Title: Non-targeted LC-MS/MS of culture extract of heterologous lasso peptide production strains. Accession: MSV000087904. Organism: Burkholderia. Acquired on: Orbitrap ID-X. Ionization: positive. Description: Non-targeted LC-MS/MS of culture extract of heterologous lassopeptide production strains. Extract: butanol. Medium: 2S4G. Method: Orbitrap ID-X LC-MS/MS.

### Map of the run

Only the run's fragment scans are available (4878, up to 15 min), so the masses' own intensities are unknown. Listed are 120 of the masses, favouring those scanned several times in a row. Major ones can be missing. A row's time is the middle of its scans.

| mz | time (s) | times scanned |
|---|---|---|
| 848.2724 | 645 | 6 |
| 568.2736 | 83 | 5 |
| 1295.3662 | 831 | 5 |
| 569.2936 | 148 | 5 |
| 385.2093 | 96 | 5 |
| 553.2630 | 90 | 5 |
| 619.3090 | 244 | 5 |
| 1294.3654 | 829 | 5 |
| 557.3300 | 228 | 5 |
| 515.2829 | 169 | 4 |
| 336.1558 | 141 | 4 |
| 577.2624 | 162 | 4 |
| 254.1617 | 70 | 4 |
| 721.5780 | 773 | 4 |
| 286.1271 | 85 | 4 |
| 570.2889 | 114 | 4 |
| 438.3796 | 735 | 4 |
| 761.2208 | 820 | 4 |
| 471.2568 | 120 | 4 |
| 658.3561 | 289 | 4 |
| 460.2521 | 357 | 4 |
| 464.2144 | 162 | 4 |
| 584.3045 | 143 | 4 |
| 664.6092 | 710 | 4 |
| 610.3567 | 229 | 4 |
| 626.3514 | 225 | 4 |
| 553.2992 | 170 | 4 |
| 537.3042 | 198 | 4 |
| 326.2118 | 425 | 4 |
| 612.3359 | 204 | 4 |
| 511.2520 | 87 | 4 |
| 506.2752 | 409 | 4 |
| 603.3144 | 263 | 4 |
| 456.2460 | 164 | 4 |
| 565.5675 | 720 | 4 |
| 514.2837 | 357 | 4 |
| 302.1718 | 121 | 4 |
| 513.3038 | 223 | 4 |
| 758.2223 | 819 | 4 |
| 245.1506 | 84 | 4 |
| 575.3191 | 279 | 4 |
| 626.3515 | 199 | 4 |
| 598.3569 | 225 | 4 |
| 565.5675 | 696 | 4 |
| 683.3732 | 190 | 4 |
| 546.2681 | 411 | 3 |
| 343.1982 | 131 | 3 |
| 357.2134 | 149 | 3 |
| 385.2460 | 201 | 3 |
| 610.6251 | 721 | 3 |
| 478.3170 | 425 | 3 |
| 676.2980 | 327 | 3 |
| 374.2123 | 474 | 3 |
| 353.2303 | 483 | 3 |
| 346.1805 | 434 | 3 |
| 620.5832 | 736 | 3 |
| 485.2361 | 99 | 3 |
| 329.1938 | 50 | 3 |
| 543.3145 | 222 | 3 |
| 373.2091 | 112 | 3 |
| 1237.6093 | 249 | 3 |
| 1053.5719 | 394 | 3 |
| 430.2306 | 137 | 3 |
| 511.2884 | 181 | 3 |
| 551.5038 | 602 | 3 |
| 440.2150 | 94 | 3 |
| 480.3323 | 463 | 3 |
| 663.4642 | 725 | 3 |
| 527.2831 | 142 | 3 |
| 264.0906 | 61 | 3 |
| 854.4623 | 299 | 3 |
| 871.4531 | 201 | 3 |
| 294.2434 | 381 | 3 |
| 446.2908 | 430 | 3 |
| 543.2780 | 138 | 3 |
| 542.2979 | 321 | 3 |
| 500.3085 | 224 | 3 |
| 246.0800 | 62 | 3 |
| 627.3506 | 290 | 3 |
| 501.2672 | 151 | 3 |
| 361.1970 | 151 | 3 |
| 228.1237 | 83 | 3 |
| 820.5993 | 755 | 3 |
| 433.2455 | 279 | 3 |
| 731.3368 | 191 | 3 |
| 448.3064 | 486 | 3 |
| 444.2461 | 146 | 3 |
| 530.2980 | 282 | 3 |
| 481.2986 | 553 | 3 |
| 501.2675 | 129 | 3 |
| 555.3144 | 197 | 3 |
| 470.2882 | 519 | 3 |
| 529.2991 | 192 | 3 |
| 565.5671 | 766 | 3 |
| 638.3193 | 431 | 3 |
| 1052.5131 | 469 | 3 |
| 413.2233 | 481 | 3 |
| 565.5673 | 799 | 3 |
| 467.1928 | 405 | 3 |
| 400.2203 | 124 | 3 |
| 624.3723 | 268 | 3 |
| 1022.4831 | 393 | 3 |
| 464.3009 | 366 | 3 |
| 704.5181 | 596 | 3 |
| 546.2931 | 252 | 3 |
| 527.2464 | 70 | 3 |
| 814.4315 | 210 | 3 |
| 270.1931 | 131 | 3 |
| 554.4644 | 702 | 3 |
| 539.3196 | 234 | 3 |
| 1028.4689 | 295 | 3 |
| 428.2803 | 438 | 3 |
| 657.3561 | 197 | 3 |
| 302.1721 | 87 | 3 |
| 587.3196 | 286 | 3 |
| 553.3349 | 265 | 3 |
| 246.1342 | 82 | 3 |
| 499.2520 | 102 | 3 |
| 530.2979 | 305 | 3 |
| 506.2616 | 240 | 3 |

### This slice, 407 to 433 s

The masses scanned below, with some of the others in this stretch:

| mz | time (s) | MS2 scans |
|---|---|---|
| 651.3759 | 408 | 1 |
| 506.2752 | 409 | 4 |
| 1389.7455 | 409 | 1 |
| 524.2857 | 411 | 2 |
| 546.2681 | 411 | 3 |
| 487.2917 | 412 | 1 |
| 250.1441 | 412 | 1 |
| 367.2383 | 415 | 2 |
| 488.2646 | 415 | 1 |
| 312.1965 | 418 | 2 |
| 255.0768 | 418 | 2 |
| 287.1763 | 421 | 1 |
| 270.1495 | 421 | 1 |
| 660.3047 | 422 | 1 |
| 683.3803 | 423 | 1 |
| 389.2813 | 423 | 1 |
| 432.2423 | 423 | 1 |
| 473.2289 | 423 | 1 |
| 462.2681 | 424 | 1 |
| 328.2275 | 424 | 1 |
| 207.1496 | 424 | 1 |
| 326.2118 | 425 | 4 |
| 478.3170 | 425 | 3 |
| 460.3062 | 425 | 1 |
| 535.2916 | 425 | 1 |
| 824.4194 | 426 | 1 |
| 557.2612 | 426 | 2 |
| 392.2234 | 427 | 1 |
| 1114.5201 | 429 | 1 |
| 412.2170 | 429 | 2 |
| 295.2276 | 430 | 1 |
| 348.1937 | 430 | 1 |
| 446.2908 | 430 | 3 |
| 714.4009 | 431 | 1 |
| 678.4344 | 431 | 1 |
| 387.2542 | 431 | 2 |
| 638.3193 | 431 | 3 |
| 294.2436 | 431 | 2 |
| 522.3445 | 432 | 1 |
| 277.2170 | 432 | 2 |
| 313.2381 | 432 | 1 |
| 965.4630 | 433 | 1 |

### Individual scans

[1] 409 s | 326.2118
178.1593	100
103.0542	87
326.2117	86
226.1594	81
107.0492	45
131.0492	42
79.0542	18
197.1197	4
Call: The ion is C21H28NO2+.
Peaks:
- 79.0542 C6H7+
- 103.0542 C8H7+
- 107.0492 C7H7O+
- 131.0492 C9H7O+
- 178.1593 C12H20N+
- 226.1594 C16H20N+
- 326.2117 C21H28NO2+ (precursor)

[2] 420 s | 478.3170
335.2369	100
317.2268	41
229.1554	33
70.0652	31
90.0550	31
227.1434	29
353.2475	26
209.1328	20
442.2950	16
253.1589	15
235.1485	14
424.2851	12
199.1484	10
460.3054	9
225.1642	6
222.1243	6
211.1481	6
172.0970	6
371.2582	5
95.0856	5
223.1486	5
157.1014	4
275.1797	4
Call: Likely formula C27H43NO6 ([M+H]+, ion C27H44NO6+).
Peaks:
- 70.0652 C4H8N+
- 90.0550 C3H8NO2+
- 95.0856 C7H11+
- 157.1014 C12H13+
- 172.0970 C8H14NO3+
- 199.1484 C15H19+
- 209.1328 C16H17+
- 211.1481 C16H19+
- 223.1486 C17H19+
- 225.1642 C17H21+
- 227.1434 C16H19O+
- 235.1485 C18H19+
- 253.1589 C18H21O+
- 317.2268 C24H29+
- 335.2369 C24H31O+
- 353.2475 C24H33O2+
- 371.2582 C24H35O3+
- 424.2851 C27H38NO3+ (3 H2O lost)
- 442.2950 C27H40NO4+ (2 H2O lost)
- 460.3054 C27H42NO5+ (H2O lost)

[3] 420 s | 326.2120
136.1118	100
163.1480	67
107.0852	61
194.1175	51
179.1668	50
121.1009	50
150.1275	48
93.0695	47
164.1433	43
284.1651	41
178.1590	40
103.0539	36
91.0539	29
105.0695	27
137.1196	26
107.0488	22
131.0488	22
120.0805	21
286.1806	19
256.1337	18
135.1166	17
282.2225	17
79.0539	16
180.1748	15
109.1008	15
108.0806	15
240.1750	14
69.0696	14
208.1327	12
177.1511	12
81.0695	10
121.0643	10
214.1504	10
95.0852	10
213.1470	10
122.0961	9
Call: Tentative composition C21H28NO2+.
Peaks:
- 69.0696 C5H9+
- 79.0539 C6H7+
- 81.0695 C6H9+
- 91.0539 C7H7+
- 93.0695 C7H9+
- 95.0852 C7H11+
- 103.0539 C8H7+
- 105.0695 C8H9+
- 107.0488 C7H7O+
- 107.0852 C8H11+
- 108.0806 C7H10N+
- 109.1008 C8H13+
- 120.0805 C8H10N+
- 121.0643 C8H9O+
- 121.1009 C9H13+
- 122.0961 C8H12N+
- 131.0488 C9H7O+
- 135.1166 C10H15+
- 136.1118 C9H14N+
- 150.1275 C10H16N+
- 163.1480 C12H19+
- 164.1433 C11H18N+
- 177.1511 C12H19N+•
- 178.1590 C12H20N+
- 180.1748 C12H22N+
- 194.1175 C11H16NO2+
- 208.1327 C12H18NO2+
- 240.1750 C17H22N+ (C4H6O2 lost)
- 256.1337 C16H18NO2+ (C5H10 lost)
- 282.2225 C20H28N+ (CO2 lost)
- 284.1651 C18H22NO2+ (C3H6 lost)
- 286.1806 C18H24NO2+ (C3H4 lost)

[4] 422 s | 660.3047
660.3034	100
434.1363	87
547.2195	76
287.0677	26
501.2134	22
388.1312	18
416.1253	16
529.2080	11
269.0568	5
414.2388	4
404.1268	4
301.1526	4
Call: Likely formula C30H47N5O8S ([M+Na]+, ion C30H47N5NaO8S+).
Peaks:
- 301.1526 C15H22N2NaO3+
- 434.1363 C18H25N3NaO6S+
- 501.2134 C23H34N4NaO5S+
- 529.2080 C24H34N4NaO6S+
- 547.2195 C24H36N4NaO7S+
- 660.3034 C30H47N5NaO8S+ (precursor)

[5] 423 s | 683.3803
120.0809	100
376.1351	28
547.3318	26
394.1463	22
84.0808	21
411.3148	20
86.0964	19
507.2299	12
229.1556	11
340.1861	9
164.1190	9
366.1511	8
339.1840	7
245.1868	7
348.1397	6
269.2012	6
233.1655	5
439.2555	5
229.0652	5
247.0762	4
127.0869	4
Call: Small ions: 120.0809 C8H10N+, 86.0964 C5H12N+, 84.0808 C5H10N+. Possible markers: 120.0809 (phenylalanine immonium), 86.0964 (leucine or isoleucine immonium), 84.0808 (lysine or pipecolate immonium). Formula: undetermined. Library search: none.

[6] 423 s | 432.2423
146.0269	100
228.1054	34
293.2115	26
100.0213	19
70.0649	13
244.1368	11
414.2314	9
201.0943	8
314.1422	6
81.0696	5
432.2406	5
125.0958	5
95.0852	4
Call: Likely formula C21H37NO6S ([M+H]+, ion C21H38NO6S+). This scan alone may not settle the call.
Structure candidates for C21H37NO6S [M+H]+, most likely first:
- CCCCCC(O)C(C=CC(=O)CCCCCCCC(=O)O)SCC(N)C(=O)O (in silico), p=0.10
- CCCCCC1OC1C(CC(=O)CCCCCCCC(=O)O)SCC(N)C(=O)O (in silico), p=0.06
- other, p=0.84
Peaks:
- 70.0649 C4H8N+
- 81.0696 C6H9+
- 95.0852 C7H11+
- 100.0213 C4H6NS+
- 125.0958 C8H13O+
- 146.0269 C5H8NO2S+
- 201.0943 C10H17O2S+
- 228.1054 C11H18NO2S+
- 244.1368 C12H22NO2S+
- 293.2115 C18H29O3+
- 314.1422 C15H24NO4S+
- 414.2314 C21H36NO5S+ (H2O lost)
- 432.2406 C21H38NO6S+ (precursor)

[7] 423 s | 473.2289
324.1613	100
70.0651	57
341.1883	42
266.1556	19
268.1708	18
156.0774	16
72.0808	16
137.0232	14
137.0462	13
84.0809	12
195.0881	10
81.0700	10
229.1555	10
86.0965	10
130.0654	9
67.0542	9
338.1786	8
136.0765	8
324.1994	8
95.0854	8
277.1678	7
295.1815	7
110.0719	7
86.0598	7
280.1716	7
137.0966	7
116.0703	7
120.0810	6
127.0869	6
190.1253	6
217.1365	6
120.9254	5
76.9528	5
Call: Small ions: 137.0966 C9H13O+, 130.0654 C9H8N+, 127.0869 C6H11N2O+, 120.0810 C8H10N+, 116.0703 C5H10NO2+, 95.0854 C7H11+, 86.0965 C5H12N+, 86.0598 C4H8NO+, 84.0809 C5H10N+, 81.0700 C6H9+, 72.0808 C4H10N+, 70.0651 C4H8N+, 67.0542 C5H7+. Possible markers: 70.0651 (proline immonium). Formula: undetermined. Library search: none.

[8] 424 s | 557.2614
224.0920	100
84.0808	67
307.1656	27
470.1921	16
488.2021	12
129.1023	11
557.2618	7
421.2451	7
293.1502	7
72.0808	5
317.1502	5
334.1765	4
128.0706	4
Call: Likely formula C28H36N4O8 ([M+H]+, ion C28H37N4O8+).
Peaks:
- 72.0808 C4H10N+
- 84.0808 C5H10N+
- 128.0706 C6H10NO2+
- 129.1023 C6H13N2O+
- 224.0920 C11H14NO4+
- 293.1502 C15H21N2O4+
- 307.1656 C16H23N2O4+
- 317.1502 C17H21N2O4+
- 334.1765 C17H24N3O4+
- 421.2451 C21H33N4O5+
- 470.1921 C24H28N3O7+ (C4H9NO lost)
- 488.2021 C24H30N3O8+ (C4H7N lost)
- 557.2618 C28H37N4O8+ (precursor)

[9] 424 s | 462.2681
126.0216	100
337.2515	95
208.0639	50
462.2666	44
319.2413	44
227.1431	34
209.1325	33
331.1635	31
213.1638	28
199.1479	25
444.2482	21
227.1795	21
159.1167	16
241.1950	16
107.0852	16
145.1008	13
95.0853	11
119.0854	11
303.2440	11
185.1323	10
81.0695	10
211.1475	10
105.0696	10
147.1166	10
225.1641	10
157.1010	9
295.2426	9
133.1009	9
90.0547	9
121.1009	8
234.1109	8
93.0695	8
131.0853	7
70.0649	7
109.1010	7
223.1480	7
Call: Tentative composition C26H40NO4S+.
Peaks:
- 70.0649 C4H8N+
- 81.0695 C6H9+
- 90.0547 C3H8NO2+
- 93.0695 C7H9+
- 95.0853 C7H11+
- 105.0696 C8H9+
- 107.0852 C8H11+
- 109.1010 C8H13+
- 119.0854 C9H11+
- 121.1009 C9H13+
- 126.0216 C2H8NO3S+
- 131.0853 C10H11+
- 133.1009 C10H13+
- 145.1008 C11H13+
- 147.1166 C11H15+
- 157.1010 C12H13+
- 159.1167 C12H15+
- 185.1323 C14H17+
- 199.1479 C15H19+
- 208.0639 C7H14NO4S+
- 209.1325 C16H17+
- 211.1475 C16H19+
- 213.1638 C16H21+
- 223.1480 C17H19+
- 225.1641 C17H21+
- 227.1431 C16H19O+
- 227.1795 C17H23+
- 241.1950 C18H25+
- 295.2426 C22H31+
- 319.2413 C24H31+
- 337.2515 C24H33O+
- 462.2666 C26H40NO4S+ (precursor)

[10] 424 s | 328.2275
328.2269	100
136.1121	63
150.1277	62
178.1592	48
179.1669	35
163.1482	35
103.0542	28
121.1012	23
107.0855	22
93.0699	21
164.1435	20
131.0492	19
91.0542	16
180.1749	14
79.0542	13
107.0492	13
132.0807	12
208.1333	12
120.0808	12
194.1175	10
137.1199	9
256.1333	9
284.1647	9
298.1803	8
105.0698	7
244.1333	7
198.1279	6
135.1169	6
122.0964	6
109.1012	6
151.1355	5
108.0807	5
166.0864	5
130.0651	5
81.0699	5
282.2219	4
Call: Likely formula C21H29NO2 ([M+H]+, ion C21H30NO2+).
Peaks:
- 79.0542 C6H7+
- 81.0699 C6H9+
- 91.0542 C7H7+
- 93.0699 C7H9+
- 103.0542 C8H7+
- 105.0698 C8H9+
- 107.0492 C7H7O+
- 107.0855 C8H11+
- 108.0807 C7H10N+
- 109.1012 C8H13+
- 120.0808 C8H10N+
- 121.1012 C9H13+
- 122.0964 C8H12N+
- 130.0651 C9H8N+
- 131.0492 C9H7O+
- 132.0807 C9H10N+
- 135.1169 C10H15+
- 136.1121 C9H14N+
- 150.1277 C10H16N+
- 163.1482 C12H19+
- 164.1435 C11H18N+
- 166.0864 C9H12NO2+
- 178.1592 C12H20N+
- 180.1749 C12H22N+
- 194.1175 C11H16NO2+
- 198.1279 C14H16N+
- 208.1333 C12H18NO2+
- 244.1333 C15H18NO2+ (C6H12 lost)
- 256.1333 C16H18NO2+ (C5H12 lost)
- 282.2219 C20H28N+ (CH2O2 lost)
- 284.1647 C18H22NO2+ (C3H8 lost)
- 298.1803 C19H24NO2+ (C2H6 lost)
- 328.2269 C21H30NO2+ (precursor)

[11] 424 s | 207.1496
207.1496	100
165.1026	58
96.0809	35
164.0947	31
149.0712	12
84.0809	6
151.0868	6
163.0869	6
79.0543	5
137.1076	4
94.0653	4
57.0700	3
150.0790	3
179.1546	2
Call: Likely formula C12H18N2O ([M+H]+, ion C12H19N2O+).
Structure candidates for C12H18N2O [M+H]+, most likely first:
- Monarubin A, C=C(CC)c1cnc(CC(C)C)c(=O)[nH]1, p=0.28
- other, p=0.72
Peaks:
- 57.0700 C4H9+
- 79.0543 C6H7+
- 84.0809 C5H10N+
- 94.0653 C6H8N+
- 96.0809 C6H10N+
- 137.1076 C8H13N2+ (C4H6O lost)
- 149.0712 C8H9N2O+ (C4H10 lost)
- 151.0868 C8H11N2O+ (C4H8 lost)
- 163.0869 C9H11N2O+ (C3H8 lost)
- 164.0947 C9H12N2O+•
- 165.1026 C9H13N2O+ (C3H6 lost)
- 179.1546 C11H19N2+ (CO lost)
- 207.1496 C12H19N2O+ (precursor)

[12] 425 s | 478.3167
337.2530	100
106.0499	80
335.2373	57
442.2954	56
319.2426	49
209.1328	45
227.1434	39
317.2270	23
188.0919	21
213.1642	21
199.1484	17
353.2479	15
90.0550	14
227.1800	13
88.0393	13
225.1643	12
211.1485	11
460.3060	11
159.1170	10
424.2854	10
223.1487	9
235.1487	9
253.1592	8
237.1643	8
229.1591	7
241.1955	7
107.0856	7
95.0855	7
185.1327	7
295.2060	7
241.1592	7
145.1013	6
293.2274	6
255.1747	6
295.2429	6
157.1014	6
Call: [M+H-H2O]+, C27H45NO7, CC(CCC(=O)NC(CO)C(=O)O)C1CCC2C3C(O)CC4CC(O)CCC4(C)C3CC(O)C12C, Ser-CA [level 2].
Peaks:
- 88.0393 C3H6NO2+
- 95.0855 C7H11+
- 106.0499 C3H8NO3+
- 107.0856 C8H11+
- 145.1013 C11H13+
- 157.1014 C12H13+
- 159.1170 C12H15+
- 185.1327 C14H17+
- 188.0919 C8H14NO4+ (piece *C(C)CCC(=O)NC(CO)C(=O)O)
- 199.1484 C15H19+
- 209.1328 C16H17+
- 211.1485 C16H19+
- 213.1642 C16H21+
- 223.1487 C17H19+
- 225.1643 C17H21+
- 227.1434 C16H19O+
- 227.1800 C17H23+
- 229.1591 C16H21O+
- 237.1643 C18H21+
- 241.1955 C18H25+
- 255.1747 C18H23O+
- 295.2429 C22H31+
- 319.2426 C24H31+
- 337.2530 C24H33O+
- 424.2854 C27H38NO3+ (3 H2O lost)
- 442.2954 C27H40NO4+ (2 H2O lost)
- 460.3060 C27H42NO5+ (H2O lost)

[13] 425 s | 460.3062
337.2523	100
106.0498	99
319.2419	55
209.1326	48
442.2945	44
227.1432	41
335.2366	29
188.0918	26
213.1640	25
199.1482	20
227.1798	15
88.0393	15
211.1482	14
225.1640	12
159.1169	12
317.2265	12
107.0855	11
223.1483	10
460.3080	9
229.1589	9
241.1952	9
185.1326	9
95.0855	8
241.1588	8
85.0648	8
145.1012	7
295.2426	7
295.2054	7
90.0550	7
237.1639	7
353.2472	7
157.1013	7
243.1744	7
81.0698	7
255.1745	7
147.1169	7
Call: Appears at about the same time as scan 12, and the two masses fit one molecule, C27H45NO7, as [M+H-H2O]+ there and [M+H-2H2O]+ here. Neutral formula C27H45NO7 ([M+H-2H2O]+); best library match Ser-CA, SMILES CC(CCC(=O)NC(CO)C(=O)O)C1CCC2C3C(O)CC4CC(O)CCC4(C)C3CC(O)C12C.
Peaks:
- 81.0698 C6H9+
- 85.0648 C5H9O+
- 88.0393 C3H6NO2+
- 95.0855 C7H11+
- 106.0498 C3H8NO3+
- 107.0855 C8H11+
- 145.1012 C11H13+
- 147.1169 C11H15+
- 157.1013 C12H13+
- 159.1169 C12H15+
- 185.1326 C14H17+
- 188.0918 C8H14NO4+ (piece *C(C)CCC(=O)NC(CO)C(=O)O)
- 199.1482 C15H19+
- 209.1326 C16H17+
- 211.1482 C16H19+
- 213.1640 C16H21+
- 223.1483 C17H19+
- 225.1640 C17H21+
- 227.1432 C16H19O+
- 227.1798 C17H23+
- 229.1589 C16H21O+
- 237.1639 C18H21+
- 241.1588 C17H21O+
- 241.1952 C18H25+
- 243.1744 C17H23O+
- 255.1745 C18H23O+
- 295.2054 C21H27O+
- 295.2426 C22H31+
- 319.2419 C24H31+
- 337.2523 C24H33O+
- 442.2945 C27H40NO4+ (H2O lost)
- 460.3080 C27H42NO5+ (precursor)

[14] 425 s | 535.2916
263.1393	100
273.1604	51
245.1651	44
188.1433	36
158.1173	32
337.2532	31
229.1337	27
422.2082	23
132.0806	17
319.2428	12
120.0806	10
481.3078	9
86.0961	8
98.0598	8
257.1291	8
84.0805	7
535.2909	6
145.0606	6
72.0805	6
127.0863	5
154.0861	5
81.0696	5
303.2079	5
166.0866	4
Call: Small ions: 145.0606 C5H9N2O3+, 132.0806 C9H10N+, 120.0806 C8H10N+, 86.0961 C5H12N+, 84.0805 C5H10N+, 72.0805 C4H10N+. Formula: undetermined. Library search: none.

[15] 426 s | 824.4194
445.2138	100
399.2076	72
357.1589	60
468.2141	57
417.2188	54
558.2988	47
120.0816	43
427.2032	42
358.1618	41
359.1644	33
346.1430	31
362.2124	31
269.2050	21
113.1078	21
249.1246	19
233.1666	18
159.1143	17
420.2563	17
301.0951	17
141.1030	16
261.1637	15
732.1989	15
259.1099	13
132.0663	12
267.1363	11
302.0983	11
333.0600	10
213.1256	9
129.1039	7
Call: Tentative composition C39H59N7NaO11+. Another ion of the same compound would help confirm this.
Peaks:
- 113.1078 C6H13N2+
- 120.0816 C8H10N+
- 132.0663 C5H10NO3+
- 141.1030 C7H13N2O+
- 213.1256 C13H18NaO+
- 249.1246 C16H18NaO+
- 259.1099 C17H16NaO+
- 301.0951 C17H14N2NaO2+

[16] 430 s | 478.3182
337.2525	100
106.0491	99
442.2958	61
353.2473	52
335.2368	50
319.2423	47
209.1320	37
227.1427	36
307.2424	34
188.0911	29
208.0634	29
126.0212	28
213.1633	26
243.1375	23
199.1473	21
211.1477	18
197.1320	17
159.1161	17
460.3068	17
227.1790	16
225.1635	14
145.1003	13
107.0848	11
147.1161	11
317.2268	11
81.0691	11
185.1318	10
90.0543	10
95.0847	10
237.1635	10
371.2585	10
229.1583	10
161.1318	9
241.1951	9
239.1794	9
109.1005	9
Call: Likely Ser-CA, CC(CCC(=O)NC(CO)C(=O)O)C1CCC2C3C(O)CC4CC(O)CCC4(C)C3CC(O)C12C or a close isomer (C27H45NO7, [M+H-H2O]+).
Structure candidates for C27H45NO7 [M+H-H2O]+, most likely first:
- Ser-CA, CC(CCC(=O)NC(CO)C(=O)O)C1CCC2C3C(O)CC4CC(O)CCC4(C)C3CC(O)C12C, p=0.11
- other, p=0.89
Peaks:
- 81.0691 C6H9+
- 90.0543 C3H8NO2+
- 95.0847 C7H11+
- 106.0491 C3H8NO3+
- 107.0848 C8H11+
- 109.1005 C8H13+
- 145.1003 C11H13+
- 147.1161 C11H15+
- 159.1161 C12H15+
- 161.1318 C12H17+
- 185.1318 C14H17+
- 188.0911 C8H14NO4+
- 197.1320 C15H17+
- 199.1473 C15H19+
- 209.1320 C16H17+
- 211.1477 C16H19+
- 213.1633 C16H21+
- 225.1635 C17H21+
- 227.1427 C16H19O+
- 227.1790 C17H23+
- 229.1583 C16H21O+
- 237.1635 C18H21+
- 239.1794 C18H23+
- 241.1951 C18H25+
- 243.1375 C16H19O2+
- 317.2268 C24H29+
- 319.2423 C24H31+
- 335.2368 C24H31O+
- 337.2525 C24H33O+
- 353.2473 C24H33O2+
- 371.2585 C24H35O3+
- 442.2958 C27H40NO4+ (2 H2O lost)
- 460.3068 C27H42NO5+ (H2O lost)

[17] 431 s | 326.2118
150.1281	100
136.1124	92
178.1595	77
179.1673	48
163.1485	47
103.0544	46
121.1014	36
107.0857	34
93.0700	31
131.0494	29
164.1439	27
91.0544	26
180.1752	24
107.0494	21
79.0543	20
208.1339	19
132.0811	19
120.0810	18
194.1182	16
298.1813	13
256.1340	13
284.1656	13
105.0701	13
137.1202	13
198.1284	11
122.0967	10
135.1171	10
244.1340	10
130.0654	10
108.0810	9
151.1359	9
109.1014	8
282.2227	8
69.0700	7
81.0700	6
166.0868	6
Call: The ion is C21H28NO2+.
Peaks:
- 69.0700 C5H9+
- 79.0543 C6H7+
- 81.0700 C6H9+
- 91.0544 C7H7+
- 93.0700 C7H9+
- 103.0544 C8H7+
- 105.0701 C8H9+
- 107.0494 C7H7O+
- 107.0857 C8H11+
- 108.0810 C7H10N+
- 109.1014 C8H13+
- 120.0810 C8H10N+
- 121.1014 C9H13+
- 122.0967 C8H12N+
- 130.0654 C9H8N+
- 131.0494 C9H7O+
- 132.0811 C9H10N+
- 135.1171 C10H15+
- 136.1124 C9H14N+
- 150.1281 C10H16N+
- 163.1485 C12H19+
- 164.1439 C11H18N+
- 166.0868 C9H12NO2+
- 178.1595 C12H20N+
- 180.1752 C12H22N+
- 194.1182 C11H16NO2+
- 198.1284 C14H16N+
- 208.1339 C12H18NO2+
- 244.1340 C15H18NO2+ (C6H10 lost)
- 256.1340 C16H18NO2+ (C5H10 lost)
- 282.2227 C20H28N+ (CO2 lost)
- 284.1656 C18H22NO2+ (C3H6 lost)
- 298.1813 C19H24NO2+ (C2H4 lost)

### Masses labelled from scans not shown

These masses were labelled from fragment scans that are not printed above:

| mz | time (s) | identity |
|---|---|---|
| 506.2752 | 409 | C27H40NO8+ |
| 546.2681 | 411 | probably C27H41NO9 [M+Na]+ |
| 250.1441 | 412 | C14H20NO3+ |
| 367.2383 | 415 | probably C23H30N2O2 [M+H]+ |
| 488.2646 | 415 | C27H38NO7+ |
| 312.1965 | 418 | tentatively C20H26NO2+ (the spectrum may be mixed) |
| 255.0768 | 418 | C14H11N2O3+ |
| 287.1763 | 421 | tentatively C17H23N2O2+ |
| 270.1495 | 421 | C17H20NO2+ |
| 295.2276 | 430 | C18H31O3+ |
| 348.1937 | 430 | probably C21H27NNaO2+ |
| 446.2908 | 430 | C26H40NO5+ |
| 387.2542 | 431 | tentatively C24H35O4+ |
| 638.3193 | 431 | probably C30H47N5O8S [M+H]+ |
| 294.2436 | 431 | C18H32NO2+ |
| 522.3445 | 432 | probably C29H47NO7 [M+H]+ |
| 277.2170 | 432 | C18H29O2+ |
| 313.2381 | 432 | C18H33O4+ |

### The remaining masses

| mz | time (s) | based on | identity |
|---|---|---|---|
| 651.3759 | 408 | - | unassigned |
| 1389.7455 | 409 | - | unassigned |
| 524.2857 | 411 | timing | probably [M+H]+ of the molecule that gives 546.2681 (C27H41NO9) |
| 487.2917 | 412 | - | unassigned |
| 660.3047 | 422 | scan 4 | probably C30H47N5O8S [M+Na]+ |
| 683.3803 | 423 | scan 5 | unassigned |
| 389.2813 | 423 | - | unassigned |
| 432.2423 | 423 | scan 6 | probably C21H37NO6S [M+H]+ |
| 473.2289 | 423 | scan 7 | unassigned |
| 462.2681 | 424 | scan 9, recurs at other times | tentatively C26H40NO4S+ (perhaps background, or a peak's tail) |
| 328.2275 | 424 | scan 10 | probably C21H29NO2 [M+H]+ |
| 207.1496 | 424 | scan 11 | probably C12H18N2O [M+H]+ |
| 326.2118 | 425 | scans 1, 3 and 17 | C21H28NO2+ |
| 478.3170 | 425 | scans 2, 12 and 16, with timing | probably [M+H-H2O]+ of the molecule that gives 460.3062 (putatively Ser-CA) |
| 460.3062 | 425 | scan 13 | putatively Ser-CA, C27H45NO7 [M+H-2H2O]+ |
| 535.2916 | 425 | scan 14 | unassigned |
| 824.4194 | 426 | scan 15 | tentatively C39H59N7NaO11+ |
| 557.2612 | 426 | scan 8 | probably C28H36N4O8 [M+H]+ |
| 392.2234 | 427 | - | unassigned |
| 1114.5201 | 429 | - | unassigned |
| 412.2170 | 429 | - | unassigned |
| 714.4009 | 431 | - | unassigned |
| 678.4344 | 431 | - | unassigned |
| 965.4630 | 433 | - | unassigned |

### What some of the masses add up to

- At 411 s, 2 masses probably come from one molecule, C27H41NO9: 546.2681 [M+Na]+ and 524.2857 [M+H]+.
- At 425 s, 2 masses probably come from one molecule, putatively Ser-CA (C27H45NO7): 460.3062 [M+H-2H2O]+ and 478.3170 [M+H-H2O]+.